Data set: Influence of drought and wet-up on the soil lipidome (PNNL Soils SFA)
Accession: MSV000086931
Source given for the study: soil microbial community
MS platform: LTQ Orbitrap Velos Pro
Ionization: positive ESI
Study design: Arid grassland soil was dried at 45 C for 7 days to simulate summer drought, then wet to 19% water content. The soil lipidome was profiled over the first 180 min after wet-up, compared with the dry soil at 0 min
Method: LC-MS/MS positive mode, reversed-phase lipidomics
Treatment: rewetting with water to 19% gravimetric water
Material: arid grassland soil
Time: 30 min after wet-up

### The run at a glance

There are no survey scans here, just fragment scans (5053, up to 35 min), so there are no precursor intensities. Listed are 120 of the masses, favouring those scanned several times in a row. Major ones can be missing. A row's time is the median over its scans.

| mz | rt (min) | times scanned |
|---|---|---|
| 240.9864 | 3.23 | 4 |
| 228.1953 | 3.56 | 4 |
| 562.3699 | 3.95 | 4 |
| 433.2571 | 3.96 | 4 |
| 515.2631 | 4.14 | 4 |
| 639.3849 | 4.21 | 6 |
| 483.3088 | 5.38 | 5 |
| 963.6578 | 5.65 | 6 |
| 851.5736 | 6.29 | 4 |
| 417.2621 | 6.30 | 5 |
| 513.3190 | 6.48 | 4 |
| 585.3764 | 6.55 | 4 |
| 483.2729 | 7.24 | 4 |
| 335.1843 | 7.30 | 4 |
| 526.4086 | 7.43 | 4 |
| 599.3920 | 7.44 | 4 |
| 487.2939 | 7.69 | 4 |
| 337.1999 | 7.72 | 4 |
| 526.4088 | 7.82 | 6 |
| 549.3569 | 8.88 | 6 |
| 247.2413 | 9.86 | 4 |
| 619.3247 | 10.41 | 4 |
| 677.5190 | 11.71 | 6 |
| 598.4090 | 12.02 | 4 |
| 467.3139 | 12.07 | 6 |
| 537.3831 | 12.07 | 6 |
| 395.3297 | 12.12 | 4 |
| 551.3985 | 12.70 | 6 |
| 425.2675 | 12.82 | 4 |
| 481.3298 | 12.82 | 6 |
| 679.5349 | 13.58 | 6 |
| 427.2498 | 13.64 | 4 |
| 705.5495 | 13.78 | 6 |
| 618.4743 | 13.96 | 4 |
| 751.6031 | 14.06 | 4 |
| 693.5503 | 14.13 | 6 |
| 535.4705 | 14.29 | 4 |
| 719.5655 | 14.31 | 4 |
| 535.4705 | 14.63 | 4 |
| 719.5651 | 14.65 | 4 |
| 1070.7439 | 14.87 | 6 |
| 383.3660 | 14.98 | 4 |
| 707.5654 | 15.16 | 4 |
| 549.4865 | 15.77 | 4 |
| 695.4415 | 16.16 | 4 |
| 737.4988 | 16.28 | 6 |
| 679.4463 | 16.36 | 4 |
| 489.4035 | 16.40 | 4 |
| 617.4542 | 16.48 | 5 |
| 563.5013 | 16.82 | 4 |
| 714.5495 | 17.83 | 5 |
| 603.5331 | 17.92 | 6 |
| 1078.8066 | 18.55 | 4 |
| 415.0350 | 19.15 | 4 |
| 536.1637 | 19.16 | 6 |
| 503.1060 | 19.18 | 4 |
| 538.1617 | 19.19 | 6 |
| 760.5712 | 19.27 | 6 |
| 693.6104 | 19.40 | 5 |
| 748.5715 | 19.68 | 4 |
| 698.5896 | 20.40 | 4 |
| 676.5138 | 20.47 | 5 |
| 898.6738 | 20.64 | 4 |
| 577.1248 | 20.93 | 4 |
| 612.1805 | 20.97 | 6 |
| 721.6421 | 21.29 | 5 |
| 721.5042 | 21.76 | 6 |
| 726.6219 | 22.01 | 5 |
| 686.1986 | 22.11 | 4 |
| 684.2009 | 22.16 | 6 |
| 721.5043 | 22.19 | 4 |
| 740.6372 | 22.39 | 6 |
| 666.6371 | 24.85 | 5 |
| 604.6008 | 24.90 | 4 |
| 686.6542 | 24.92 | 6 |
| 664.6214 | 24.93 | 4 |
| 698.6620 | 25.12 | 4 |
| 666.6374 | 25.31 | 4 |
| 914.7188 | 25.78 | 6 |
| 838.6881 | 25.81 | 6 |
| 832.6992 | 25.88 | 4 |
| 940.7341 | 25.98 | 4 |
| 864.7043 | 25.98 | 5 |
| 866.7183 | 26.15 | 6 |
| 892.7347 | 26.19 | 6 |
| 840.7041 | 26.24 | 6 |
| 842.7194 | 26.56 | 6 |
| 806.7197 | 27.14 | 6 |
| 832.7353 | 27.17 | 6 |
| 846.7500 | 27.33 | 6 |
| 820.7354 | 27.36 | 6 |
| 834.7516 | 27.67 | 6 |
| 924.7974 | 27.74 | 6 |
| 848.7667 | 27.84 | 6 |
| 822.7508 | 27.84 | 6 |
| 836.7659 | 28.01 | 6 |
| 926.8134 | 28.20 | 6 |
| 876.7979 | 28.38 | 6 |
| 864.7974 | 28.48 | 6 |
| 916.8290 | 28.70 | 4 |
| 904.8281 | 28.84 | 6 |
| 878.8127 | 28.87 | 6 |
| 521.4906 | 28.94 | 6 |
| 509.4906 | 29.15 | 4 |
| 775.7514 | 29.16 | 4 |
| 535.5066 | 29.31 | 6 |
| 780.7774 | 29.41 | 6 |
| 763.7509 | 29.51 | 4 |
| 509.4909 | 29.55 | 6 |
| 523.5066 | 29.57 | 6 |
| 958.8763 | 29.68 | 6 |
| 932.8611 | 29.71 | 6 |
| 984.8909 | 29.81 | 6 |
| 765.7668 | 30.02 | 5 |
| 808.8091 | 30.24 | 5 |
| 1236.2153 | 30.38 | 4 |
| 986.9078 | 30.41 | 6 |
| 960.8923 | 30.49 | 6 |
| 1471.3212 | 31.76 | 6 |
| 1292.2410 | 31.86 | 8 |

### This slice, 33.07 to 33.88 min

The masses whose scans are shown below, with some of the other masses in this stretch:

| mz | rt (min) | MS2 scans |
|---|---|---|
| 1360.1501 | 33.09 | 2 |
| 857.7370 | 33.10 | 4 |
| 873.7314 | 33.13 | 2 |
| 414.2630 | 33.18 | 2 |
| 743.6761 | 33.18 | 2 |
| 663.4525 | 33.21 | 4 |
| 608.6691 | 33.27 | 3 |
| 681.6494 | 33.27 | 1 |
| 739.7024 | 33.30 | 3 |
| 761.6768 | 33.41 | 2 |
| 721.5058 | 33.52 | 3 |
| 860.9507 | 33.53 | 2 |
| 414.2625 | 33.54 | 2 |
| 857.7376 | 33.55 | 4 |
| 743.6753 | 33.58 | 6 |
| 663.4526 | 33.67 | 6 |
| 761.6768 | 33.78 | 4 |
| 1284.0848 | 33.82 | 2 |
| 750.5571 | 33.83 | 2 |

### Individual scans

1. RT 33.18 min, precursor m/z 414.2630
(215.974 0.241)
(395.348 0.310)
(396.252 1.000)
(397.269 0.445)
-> C25H36NO4+; most likely C25H35NO4 as [M+H]+. No structure assigned. This scan alone may not settle the call.
Fragment ions: 396.252 C25H34NO3+ (loss of H2O)
Possible structures for C25H35NO4 [M+H]+ (probability): CCC(C)CC(C)CCC1CCCC(c2c(O)c(-c3ccc(O)cc3)c[nH]c2=O)O1 0.19; CCC(C)CC(C)CCC1CCCC(c2c(O)c(-c3ccccc3)cn(O)c2=O)O1 (in silico) 0.03; other 0.78

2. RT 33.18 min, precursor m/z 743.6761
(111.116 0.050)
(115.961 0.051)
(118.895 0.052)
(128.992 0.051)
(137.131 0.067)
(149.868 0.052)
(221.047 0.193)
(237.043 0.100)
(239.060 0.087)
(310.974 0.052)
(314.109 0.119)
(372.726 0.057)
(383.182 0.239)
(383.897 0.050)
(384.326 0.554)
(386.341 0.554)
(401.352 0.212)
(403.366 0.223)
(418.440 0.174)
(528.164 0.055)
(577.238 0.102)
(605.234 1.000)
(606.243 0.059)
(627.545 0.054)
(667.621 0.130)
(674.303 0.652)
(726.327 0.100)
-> The ion is C49H88N2NaO+. This scan alone may not settle the call.

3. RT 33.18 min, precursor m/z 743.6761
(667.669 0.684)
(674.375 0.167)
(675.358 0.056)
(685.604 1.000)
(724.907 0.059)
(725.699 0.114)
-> The ion is C49H88N2NaO+. This scan alone may not settle the call.

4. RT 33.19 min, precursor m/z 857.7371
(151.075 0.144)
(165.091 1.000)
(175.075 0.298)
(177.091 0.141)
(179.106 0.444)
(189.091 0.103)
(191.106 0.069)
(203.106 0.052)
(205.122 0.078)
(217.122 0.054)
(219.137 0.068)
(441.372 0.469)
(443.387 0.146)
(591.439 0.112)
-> Small ions: 165.091 C10H13O2+, 151.075 C9H11O2+. No formula scored well. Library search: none.

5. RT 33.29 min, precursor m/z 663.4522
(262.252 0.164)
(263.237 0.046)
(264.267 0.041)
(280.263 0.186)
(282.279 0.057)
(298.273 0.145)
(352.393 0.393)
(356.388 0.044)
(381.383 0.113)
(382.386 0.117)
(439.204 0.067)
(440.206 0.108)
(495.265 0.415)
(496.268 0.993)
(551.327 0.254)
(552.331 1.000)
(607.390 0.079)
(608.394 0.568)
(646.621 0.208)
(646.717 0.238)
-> The ion is C42H64O4P+. Some main peaks are unassigned, so the spectrum may be mixed.

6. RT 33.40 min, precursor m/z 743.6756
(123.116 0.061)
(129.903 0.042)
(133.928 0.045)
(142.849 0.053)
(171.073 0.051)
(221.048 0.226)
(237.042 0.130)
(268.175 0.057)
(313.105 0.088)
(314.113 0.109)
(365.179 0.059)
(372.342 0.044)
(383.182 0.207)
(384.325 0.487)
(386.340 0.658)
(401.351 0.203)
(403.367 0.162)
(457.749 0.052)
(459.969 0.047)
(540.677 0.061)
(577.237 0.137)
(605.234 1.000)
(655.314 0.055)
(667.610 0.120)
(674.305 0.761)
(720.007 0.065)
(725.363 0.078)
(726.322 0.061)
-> Tentative composition C49H88N2NaO+. This scan alone may not settle the call.

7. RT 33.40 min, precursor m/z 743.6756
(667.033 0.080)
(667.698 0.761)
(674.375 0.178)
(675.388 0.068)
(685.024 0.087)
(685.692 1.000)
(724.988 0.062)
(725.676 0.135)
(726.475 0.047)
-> Tentative composition C49H88N2NaO+. This scan alone may not settle the call. Some main peaks are unassigned, so the spectrum may be mixed.

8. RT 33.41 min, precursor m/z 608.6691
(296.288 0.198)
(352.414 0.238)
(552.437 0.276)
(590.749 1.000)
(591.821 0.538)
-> Reads as inorganic or metal-containing ion. This scan alone may not settle the call.

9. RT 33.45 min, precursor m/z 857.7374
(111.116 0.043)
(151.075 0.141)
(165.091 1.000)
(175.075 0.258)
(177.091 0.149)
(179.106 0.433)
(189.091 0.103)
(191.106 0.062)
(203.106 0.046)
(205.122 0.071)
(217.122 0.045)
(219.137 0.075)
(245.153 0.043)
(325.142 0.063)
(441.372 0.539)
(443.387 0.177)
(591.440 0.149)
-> Small ions: 165.091 C10H13O2+, 151.075 C9H11O2+. No formula scored well. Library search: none.

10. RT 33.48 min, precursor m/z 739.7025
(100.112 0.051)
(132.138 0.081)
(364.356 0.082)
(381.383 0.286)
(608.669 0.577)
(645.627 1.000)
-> Formula candidates: C49H91N2O2+, score 0.58. If C49H91N2O2+: assigned product ions: 645.627 C42H81N2O2+, 608.669 C41H86NO+, 381.383 C24H49N2O+, 364.356 C24H46NO+, 132.138 C7H18NO+, 100.112 C6H14N+. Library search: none.

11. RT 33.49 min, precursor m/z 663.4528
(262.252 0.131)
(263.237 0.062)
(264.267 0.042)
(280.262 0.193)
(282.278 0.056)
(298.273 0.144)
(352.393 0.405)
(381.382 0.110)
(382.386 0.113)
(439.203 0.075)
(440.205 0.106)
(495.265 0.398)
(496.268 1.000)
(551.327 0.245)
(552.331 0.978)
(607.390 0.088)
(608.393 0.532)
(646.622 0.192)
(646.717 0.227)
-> The ion is C42H64O4P+. Some main peaks are unassigned, so the spectrum may be mixed.

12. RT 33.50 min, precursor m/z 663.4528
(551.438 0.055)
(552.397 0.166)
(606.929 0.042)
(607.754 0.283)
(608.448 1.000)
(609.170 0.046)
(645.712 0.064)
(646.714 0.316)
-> The ion is C42H64O4P+. This scan alone may not settle the call. Some main peaks are unassigned, so the spectrum may be mixed.

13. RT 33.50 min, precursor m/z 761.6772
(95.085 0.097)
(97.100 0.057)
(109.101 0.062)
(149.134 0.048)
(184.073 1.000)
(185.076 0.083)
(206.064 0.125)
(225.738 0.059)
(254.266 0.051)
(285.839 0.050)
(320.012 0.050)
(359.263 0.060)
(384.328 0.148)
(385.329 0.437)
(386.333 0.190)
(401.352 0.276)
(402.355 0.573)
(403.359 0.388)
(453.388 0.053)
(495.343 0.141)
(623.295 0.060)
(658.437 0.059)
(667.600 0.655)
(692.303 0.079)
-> Small ions: 109.101 C8H13+, 95.085 C7H11+. No formula scored well. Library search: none.

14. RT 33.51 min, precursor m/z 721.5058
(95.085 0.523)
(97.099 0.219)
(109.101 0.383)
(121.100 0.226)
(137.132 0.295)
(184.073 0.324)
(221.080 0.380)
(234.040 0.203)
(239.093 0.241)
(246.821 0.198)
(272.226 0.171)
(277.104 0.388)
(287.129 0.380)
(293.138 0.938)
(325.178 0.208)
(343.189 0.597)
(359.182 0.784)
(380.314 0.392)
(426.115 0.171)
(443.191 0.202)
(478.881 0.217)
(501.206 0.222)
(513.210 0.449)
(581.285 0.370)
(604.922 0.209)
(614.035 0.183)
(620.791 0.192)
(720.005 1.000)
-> Small ions: 137.132 C10H17+, 121.100 C9H13+, 109.101 C8H13+, 95.085 C7H11+. No formula scored well. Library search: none.

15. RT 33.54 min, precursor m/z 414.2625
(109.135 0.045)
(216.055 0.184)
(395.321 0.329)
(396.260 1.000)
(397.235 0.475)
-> Tentative composition C25H36NO4+.

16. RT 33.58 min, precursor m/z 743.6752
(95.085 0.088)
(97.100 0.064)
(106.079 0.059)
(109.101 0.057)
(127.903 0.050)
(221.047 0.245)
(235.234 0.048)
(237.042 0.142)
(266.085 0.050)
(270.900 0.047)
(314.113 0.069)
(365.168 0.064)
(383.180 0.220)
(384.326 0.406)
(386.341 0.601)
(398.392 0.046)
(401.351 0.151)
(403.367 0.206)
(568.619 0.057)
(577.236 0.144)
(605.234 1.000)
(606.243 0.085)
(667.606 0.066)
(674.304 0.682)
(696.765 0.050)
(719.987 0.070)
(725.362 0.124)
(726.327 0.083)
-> Tentative composition C49H88N2NaO+. This scan alone may not settle the call.

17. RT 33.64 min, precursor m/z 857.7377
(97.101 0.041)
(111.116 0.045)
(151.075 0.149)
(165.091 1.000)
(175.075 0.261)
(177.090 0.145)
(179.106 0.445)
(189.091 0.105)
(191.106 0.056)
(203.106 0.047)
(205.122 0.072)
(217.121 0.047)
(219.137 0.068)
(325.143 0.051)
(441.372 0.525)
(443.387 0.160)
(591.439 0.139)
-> Small ions: 165.091 C10H13O2+, 151.075 C9H11O2+. No formula scored well. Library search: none.

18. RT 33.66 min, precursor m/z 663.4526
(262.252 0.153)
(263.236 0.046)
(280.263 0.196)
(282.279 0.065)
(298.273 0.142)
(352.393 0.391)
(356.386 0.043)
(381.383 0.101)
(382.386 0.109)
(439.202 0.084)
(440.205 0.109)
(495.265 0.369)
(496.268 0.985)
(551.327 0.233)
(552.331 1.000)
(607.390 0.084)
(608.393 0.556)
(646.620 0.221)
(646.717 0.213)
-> The ion is C42H64O4P+. Some main peaks are unassigned, so the spectrum may be mixed.

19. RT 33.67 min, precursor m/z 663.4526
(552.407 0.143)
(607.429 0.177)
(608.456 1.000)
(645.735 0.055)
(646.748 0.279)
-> The ion is C42H64O4P+. This scan alone may not settle the call. Some main peaks are unassigned, so the spectrum may be mixed.

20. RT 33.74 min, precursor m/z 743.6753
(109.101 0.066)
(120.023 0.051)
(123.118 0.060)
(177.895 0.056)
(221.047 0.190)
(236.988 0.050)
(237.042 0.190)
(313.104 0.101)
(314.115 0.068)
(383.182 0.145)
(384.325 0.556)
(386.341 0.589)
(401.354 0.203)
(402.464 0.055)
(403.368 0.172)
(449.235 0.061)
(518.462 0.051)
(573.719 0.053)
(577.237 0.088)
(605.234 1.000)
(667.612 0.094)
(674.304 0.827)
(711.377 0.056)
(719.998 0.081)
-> Tentative composition C49H88N2NaO+. This scan alone may not settle the call.

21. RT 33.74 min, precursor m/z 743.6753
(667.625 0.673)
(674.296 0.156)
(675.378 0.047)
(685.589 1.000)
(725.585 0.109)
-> Tentative composition C49H88N2NaO+. This scan alone may not settle the call. Some main peaks are unassigned, so the spectrum may be mixed.

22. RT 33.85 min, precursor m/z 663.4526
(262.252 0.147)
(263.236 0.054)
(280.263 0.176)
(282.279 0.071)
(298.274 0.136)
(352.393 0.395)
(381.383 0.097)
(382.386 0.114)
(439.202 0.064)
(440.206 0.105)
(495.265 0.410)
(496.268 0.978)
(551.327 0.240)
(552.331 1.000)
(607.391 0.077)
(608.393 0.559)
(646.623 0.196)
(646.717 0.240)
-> The ion is C42H64O4P+. Some main peaks are unassigned, so the spectrum may be mixed.

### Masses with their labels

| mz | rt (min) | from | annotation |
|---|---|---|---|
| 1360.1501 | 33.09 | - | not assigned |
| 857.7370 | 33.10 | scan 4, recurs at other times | not assigned (perhaps background, or a peak's tail) |
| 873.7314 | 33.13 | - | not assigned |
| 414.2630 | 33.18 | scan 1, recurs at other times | probably C25H35NO4 [M+H]+ (perhaps background, or a peak's tail) |
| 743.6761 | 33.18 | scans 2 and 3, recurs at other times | probably C49H88N2NaO+ (perhaps background, or a peak's tail) |
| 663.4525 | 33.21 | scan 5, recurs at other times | probably C42H64O4P+ (the spectrum may be mixed) (perhaps background, or a peak's tail) |
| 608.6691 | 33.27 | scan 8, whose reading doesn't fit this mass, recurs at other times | not assigned (perhaps background, or a peak's tail) |
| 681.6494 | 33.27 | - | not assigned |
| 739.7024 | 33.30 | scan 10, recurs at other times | not assigned (perhaps background, or a peak's tail) |
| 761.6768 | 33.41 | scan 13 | not assigned |
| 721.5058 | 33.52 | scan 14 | not assigned |
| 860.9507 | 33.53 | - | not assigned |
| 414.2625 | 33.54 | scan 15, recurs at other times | tentatively C25H36NO4+ (perhaps background, or a peak's tail) |
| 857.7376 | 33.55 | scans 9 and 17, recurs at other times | not assigned (perhaps background, or a peak's tail) |
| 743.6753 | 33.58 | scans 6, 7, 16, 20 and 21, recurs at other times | tentatively C49H88N2NaO+ (perhaps background, or a peak's tail) |
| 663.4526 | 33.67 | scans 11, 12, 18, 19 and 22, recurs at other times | probably C42H64O4P+ (the spectrum may be mixed) (perhaps background, or a peak's tail) |
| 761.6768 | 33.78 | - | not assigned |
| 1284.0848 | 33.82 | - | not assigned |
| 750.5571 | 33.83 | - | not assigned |